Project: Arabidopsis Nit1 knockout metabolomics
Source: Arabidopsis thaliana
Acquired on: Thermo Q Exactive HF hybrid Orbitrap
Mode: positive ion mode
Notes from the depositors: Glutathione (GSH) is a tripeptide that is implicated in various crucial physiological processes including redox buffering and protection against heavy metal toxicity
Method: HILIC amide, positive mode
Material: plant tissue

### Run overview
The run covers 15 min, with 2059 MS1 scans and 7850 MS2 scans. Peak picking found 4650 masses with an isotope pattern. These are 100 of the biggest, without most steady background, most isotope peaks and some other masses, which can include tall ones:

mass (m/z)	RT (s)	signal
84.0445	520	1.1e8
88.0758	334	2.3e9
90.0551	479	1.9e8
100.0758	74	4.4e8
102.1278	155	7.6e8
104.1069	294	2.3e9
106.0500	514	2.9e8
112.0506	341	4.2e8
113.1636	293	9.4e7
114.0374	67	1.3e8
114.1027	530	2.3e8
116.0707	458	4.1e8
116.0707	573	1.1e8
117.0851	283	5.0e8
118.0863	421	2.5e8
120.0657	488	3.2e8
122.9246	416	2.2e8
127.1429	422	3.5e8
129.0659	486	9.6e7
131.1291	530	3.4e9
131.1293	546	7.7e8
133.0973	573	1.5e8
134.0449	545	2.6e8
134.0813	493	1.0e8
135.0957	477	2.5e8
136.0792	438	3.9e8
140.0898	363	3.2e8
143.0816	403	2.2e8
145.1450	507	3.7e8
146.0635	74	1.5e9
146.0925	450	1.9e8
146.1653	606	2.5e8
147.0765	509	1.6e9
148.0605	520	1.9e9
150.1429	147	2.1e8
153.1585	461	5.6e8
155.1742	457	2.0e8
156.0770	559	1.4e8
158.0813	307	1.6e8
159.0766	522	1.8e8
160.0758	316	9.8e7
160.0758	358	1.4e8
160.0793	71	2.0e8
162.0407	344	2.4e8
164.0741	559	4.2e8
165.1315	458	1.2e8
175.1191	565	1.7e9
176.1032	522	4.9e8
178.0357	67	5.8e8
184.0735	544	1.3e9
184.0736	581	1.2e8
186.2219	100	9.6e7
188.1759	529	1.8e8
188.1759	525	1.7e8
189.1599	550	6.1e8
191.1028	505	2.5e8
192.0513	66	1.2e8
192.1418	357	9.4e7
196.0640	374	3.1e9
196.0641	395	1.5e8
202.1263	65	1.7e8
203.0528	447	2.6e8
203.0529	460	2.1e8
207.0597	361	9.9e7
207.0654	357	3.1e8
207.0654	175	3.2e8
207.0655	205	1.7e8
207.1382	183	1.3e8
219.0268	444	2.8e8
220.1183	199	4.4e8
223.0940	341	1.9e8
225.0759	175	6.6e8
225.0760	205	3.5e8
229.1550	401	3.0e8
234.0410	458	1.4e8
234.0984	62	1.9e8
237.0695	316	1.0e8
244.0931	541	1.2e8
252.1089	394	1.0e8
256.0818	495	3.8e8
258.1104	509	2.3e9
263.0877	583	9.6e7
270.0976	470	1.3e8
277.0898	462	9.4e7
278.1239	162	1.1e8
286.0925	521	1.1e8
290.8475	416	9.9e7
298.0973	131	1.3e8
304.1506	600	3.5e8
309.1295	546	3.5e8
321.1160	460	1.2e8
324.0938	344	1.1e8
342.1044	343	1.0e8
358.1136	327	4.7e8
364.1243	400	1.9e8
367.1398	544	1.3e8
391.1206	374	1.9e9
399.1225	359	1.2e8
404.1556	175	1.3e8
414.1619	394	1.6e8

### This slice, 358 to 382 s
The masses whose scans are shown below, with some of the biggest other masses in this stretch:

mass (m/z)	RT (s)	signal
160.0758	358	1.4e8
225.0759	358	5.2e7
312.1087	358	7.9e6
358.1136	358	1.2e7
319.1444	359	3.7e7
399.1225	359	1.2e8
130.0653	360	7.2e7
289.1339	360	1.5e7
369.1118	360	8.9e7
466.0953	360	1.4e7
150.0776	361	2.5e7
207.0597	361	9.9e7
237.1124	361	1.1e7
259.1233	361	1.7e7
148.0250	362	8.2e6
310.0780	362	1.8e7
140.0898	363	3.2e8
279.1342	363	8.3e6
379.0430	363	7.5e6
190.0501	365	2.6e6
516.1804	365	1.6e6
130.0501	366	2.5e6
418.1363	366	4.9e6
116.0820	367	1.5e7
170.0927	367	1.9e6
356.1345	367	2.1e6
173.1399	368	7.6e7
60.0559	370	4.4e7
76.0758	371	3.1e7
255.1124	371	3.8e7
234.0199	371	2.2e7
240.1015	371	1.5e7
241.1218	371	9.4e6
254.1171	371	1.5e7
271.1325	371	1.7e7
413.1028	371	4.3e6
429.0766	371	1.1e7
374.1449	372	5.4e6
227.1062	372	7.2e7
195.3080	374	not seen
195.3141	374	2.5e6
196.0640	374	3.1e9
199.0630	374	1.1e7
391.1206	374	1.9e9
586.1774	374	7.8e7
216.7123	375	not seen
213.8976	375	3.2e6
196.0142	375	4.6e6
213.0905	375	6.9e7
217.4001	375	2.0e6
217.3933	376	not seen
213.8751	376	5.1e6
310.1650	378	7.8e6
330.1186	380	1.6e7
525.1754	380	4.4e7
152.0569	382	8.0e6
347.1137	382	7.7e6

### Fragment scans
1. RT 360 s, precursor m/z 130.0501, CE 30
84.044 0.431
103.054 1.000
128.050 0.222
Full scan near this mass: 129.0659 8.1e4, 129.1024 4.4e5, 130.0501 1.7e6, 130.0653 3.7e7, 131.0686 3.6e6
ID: Neutral losses: CH2O2 to 84.044. Ion formula C5H8NO3+; adduct and structure open. This scan alone may not settle the call. The spectrum may be mixed.

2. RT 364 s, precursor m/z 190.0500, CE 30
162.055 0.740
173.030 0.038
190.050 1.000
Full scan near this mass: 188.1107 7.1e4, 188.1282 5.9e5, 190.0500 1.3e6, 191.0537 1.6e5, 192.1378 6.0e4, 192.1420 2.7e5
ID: Neutral losses: CO to 162.055. [M+H]+ of C10H7NO3; best candidate, uncertain: Kynurenic acid, O=C(O)c1cc(=O)c2ccccc2[nH]1. (p = 0.52).
Ranked candidates for C10H7NO3 [M+H]+:
- Kynurenic acid, O=C(O)c1cc(=O)c2ccccc2[nH]1, p=52%
- 8-hydroxy-2-quinolinecarboxylic acid, O=C(O)c1ccc2cccc(O)c2n1, p=7%
- none of these, p=41%

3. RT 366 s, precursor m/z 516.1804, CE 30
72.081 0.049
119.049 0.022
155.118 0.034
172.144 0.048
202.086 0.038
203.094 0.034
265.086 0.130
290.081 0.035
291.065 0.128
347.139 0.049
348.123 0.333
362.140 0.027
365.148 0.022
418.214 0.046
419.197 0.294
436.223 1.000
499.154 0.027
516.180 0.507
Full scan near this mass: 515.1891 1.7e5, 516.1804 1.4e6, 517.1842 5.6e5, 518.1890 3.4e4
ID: Neutral losses: SO3 to 436.223. [M+H]+ of C25H29N3O7S; a weak lead is cadabicine sulfate, O=C1C=Cc2ccc(OS(=O)(=O)O)c(c2)Oc2ccc(cc2)C=CC(=O)NCCCNCCCCN1 or something close to it. (p = 0.52).
Ranked candidates for C25H29N3O7S [M+H]+:
- cadabicine sulfate, O=C1C=Cc2ccc(OS(=O)(=O)O)c(c2)Oc2ccc(cc2)C=CC(=O)NCCCNCCCCN1, p=33%
- O=C1C=Cc2ccc(cc2)Oc2cc(ccc2OS(=O)(=O)O)C=CC(=O)NCCCNCCCCN1 (in silico), p=5%
- none of these, p=62%

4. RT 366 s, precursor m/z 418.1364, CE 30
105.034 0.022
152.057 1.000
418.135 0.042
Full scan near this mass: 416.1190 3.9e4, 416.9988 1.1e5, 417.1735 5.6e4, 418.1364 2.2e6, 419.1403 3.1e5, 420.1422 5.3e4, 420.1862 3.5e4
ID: Likely formula C18H19N5O7 ([M+H]+, ion C18H20N5O7+). (p = 0.78)

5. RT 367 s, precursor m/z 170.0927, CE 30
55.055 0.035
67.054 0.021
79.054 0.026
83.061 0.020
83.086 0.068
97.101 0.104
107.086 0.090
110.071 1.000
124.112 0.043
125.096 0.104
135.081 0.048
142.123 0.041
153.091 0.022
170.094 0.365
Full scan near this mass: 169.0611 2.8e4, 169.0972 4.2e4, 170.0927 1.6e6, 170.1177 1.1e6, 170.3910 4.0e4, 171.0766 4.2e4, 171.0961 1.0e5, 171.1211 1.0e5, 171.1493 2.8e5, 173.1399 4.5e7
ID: Neutral losses: C2H4O2 to 110.071. [M+H]+ of C7H11N3O2, probably Histidine methyl ester, COC(=O)C(N)Cc1c[nH]cn1. (p = 0.78). Likely class: Carboxylic acids and derivatives.
Ranked candidates for C7H11N3O2 [M+H]+:
- Histidine methyl ester, COC(=O)C(N)Cc1c[nH]cn1, p=78%
- none of these, p=22%

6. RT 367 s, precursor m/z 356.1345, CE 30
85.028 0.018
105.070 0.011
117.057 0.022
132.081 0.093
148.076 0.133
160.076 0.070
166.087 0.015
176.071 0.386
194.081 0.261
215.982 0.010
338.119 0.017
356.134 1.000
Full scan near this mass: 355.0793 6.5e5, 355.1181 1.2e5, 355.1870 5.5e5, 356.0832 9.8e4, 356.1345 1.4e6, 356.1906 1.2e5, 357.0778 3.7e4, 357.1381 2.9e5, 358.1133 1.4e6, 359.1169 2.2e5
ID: Neutral losses: C6H10O5 to 194.081, C6H12O6 to 176.071. Tentative composition C16H22NO8+. (p = 0.77)

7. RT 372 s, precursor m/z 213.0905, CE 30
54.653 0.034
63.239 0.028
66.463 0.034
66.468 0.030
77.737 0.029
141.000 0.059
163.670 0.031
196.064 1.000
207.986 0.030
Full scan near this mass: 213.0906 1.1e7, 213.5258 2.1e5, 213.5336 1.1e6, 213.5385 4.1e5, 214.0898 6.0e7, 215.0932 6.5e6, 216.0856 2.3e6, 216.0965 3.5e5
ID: Neutral losses: NH3 to 196.064. Ion formula C6H17N2O4S+; adduct and structure open. This scan alone may not settle the call. (p = 0.98).
Ranked candidates for C6H13NO4S [M+NH4]+:
- MES, O=S(=O)(O)CCN1CCOCC1, p=14%
- none of these, p=86%

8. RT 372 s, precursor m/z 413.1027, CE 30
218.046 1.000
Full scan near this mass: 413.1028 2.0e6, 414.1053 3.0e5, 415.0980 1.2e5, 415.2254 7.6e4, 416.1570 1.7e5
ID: [2M+Na]+ of C6H13NO4S; a weak lead is MES, O=S(=O)(O)CCN1CCOCC1 or something close to it. Another ion of the same compound would help confirm this. (p = 0.66)

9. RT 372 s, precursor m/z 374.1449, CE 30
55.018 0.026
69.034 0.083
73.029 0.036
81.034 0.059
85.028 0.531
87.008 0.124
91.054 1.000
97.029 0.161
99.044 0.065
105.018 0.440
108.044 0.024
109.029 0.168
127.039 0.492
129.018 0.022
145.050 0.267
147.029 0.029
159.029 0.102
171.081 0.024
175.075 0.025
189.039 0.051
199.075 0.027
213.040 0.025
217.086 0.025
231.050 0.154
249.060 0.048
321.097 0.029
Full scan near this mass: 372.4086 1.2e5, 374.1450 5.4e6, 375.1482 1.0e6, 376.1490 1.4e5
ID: [M+NH4]+ of C16H20O9; a weak lead is O=C(O)CC(=O)OCC1OC(OCc2ccccc2)C(O)C(O)C1O or something close to it. (p = 0.56) Likely class: Organooxygen compounds.

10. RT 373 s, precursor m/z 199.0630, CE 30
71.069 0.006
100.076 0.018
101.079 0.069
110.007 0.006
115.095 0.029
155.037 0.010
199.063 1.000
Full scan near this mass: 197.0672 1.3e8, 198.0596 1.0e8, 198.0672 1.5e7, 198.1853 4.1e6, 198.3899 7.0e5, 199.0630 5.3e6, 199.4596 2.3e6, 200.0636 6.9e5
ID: Ion formula C6H13FNO3S+; adduct and structure open. The selected precursor is its M+1 isotope peak.

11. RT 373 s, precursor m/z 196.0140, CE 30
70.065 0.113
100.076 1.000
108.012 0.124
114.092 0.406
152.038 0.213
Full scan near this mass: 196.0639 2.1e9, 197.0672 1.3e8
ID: Unknown. The spectrum may be mixed.

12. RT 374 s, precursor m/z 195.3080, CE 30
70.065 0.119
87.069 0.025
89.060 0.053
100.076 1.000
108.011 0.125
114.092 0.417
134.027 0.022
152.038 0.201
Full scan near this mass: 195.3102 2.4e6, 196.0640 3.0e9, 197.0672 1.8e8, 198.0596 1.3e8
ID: No confident match or formula.

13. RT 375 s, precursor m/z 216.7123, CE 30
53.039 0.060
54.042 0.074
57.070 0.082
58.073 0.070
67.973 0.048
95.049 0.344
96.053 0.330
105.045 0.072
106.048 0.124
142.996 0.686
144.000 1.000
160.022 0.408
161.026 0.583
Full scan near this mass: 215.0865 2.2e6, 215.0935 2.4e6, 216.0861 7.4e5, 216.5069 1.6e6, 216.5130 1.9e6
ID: Unknown.

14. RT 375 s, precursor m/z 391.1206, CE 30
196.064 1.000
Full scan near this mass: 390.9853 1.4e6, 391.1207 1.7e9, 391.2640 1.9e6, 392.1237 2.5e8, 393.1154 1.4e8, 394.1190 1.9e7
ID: Comes out with scan 7, and the two masses fit one molecule, C6H13NO4S, as [M+NH4]+ there and [2M+H]+ here. [2M+H]+ of C6H13NO4S, probably MES, O=S(=O)(O)CCN1CCOCC1. Another ion of the same compound would help confirm this. (p = 0.88)

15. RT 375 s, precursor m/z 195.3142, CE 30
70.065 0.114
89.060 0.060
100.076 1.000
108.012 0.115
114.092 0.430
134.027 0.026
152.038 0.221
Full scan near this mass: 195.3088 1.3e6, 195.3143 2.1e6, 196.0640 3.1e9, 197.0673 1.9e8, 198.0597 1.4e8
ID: Not annotated.

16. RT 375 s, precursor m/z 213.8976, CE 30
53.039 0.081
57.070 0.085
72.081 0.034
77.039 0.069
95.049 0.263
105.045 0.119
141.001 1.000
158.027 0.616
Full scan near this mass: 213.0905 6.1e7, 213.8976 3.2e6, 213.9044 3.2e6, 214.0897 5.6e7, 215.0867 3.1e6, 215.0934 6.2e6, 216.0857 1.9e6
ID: Unassigned. The spectrum may be mixed.

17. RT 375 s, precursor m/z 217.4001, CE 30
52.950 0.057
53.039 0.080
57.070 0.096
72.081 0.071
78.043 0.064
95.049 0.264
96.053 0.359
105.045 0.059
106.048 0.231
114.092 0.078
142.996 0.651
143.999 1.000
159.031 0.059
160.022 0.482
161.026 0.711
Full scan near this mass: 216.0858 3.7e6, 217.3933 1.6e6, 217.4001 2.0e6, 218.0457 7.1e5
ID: No annotation.

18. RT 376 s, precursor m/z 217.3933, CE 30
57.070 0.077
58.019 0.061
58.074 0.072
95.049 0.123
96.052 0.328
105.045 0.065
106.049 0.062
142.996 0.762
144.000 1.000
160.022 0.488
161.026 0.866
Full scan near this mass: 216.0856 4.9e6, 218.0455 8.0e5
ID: Unknown.

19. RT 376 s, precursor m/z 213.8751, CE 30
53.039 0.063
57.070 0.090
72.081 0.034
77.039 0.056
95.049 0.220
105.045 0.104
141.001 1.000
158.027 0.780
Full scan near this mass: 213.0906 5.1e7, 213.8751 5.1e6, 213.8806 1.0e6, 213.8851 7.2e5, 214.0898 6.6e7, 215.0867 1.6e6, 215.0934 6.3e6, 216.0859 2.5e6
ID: No annotation. The spectrum may be mixed.

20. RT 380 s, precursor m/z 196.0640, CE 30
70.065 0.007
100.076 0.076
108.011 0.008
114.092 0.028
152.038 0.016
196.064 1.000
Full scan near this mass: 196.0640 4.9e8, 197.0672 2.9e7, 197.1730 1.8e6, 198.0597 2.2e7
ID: Comes out with scan 14, and together they fit one molecule, C6H13NO4S, as [2M+H]+ there and [M+H]+ here. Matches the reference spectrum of MES. Formula C6H13NO4S, ion [M+H]+, structure O=S(=O)(O)CCN1CCOCC1.

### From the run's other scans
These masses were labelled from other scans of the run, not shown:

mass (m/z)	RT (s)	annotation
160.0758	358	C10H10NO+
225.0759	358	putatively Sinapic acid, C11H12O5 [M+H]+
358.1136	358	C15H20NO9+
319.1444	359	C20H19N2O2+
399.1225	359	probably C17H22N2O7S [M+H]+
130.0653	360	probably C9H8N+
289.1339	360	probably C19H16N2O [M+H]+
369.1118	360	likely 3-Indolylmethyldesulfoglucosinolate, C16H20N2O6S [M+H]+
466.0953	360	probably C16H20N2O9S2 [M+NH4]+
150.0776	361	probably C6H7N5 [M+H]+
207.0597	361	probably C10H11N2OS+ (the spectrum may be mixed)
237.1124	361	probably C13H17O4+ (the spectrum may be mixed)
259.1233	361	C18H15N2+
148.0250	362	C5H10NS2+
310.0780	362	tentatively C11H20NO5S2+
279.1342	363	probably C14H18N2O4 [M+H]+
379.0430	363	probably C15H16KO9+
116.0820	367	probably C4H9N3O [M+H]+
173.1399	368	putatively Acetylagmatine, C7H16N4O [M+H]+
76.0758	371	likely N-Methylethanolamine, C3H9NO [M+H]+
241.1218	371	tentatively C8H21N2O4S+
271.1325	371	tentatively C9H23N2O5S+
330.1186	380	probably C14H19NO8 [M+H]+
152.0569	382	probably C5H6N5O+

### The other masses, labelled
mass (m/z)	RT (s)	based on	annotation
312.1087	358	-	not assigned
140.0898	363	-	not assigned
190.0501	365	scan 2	tentatively Kynurenic acid, C10H7NO3 [M+H]+
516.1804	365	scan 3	tentatively cadabicine sulfate or an isomer, C25H29N3O7S [M+H]+
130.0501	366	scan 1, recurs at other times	probably C5H8NO3+ (the spectrum may be mixed) (perhaps background, or a peak's tail)
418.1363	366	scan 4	probably C18H19N5O7 [M+H]+
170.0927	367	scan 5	likely Histidine methyl ester, C7H11N3O2 [M+H]+
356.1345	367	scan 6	tentatively C16H22NO8+
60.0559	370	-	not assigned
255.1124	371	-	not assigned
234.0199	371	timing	probably [M+K]+ of the molecule that gives 413.1028 (tentatively MES or an isomer), usually a lab contaminant
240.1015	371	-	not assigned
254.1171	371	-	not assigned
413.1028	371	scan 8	tentatively MES or an isomer, C6H13NO4S [2M+Na]+, usually a lab contaminant
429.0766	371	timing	probably [2M+K]+ of the molecule that gives 413.1028 (tentatively MES or an isomer), usually a lab contaminant
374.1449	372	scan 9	tentatively O=C(O)CC(=O)OCC1OC(OCc2ccccc2)C(O)C(O)C1O or an isomer, C16H20O9 [M+NH4]+
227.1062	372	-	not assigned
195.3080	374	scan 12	not assigned
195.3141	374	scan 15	not assigned
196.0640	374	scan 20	putatively MES, C6H13NO4S [M+H]+, usually a lab contaminant
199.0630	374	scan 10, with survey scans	probably an isotope peak of 196.0640
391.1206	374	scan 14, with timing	probably [2M+H]+ of the molecule that gives 196.0640 (putatively MES), usually a lab contaminant
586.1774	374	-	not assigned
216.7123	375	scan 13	not assigned
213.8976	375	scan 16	not assigned
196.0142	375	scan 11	not assigned
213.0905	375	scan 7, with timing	probably [M+NH4]+ of the molecule that gives 196.0640 (putatively MES), usually a lab contaminant
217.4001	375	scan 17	not assigned
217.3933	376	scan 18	not assigned
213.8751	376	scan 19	not assigned
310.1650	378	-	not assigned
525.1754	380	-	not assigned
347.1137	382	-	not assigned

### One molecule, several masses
- At 371 s, 3 masses probably come from one molecule, tentatively MES or an isomer (C6H13NO4S), usually a lab contaminant: 413.1028 [2M+Na]+, 234.0199 [M+K]+ and 429.0766 [2M+K]+.
- At 374 s, 3 masses probably come from one molecule, putatively MES (C6H13NO4S), usually a lab contaminant: 196.0640 [M+H]+, 213.0905 [M+NH4]+ and 391.1206 [2M+H]+.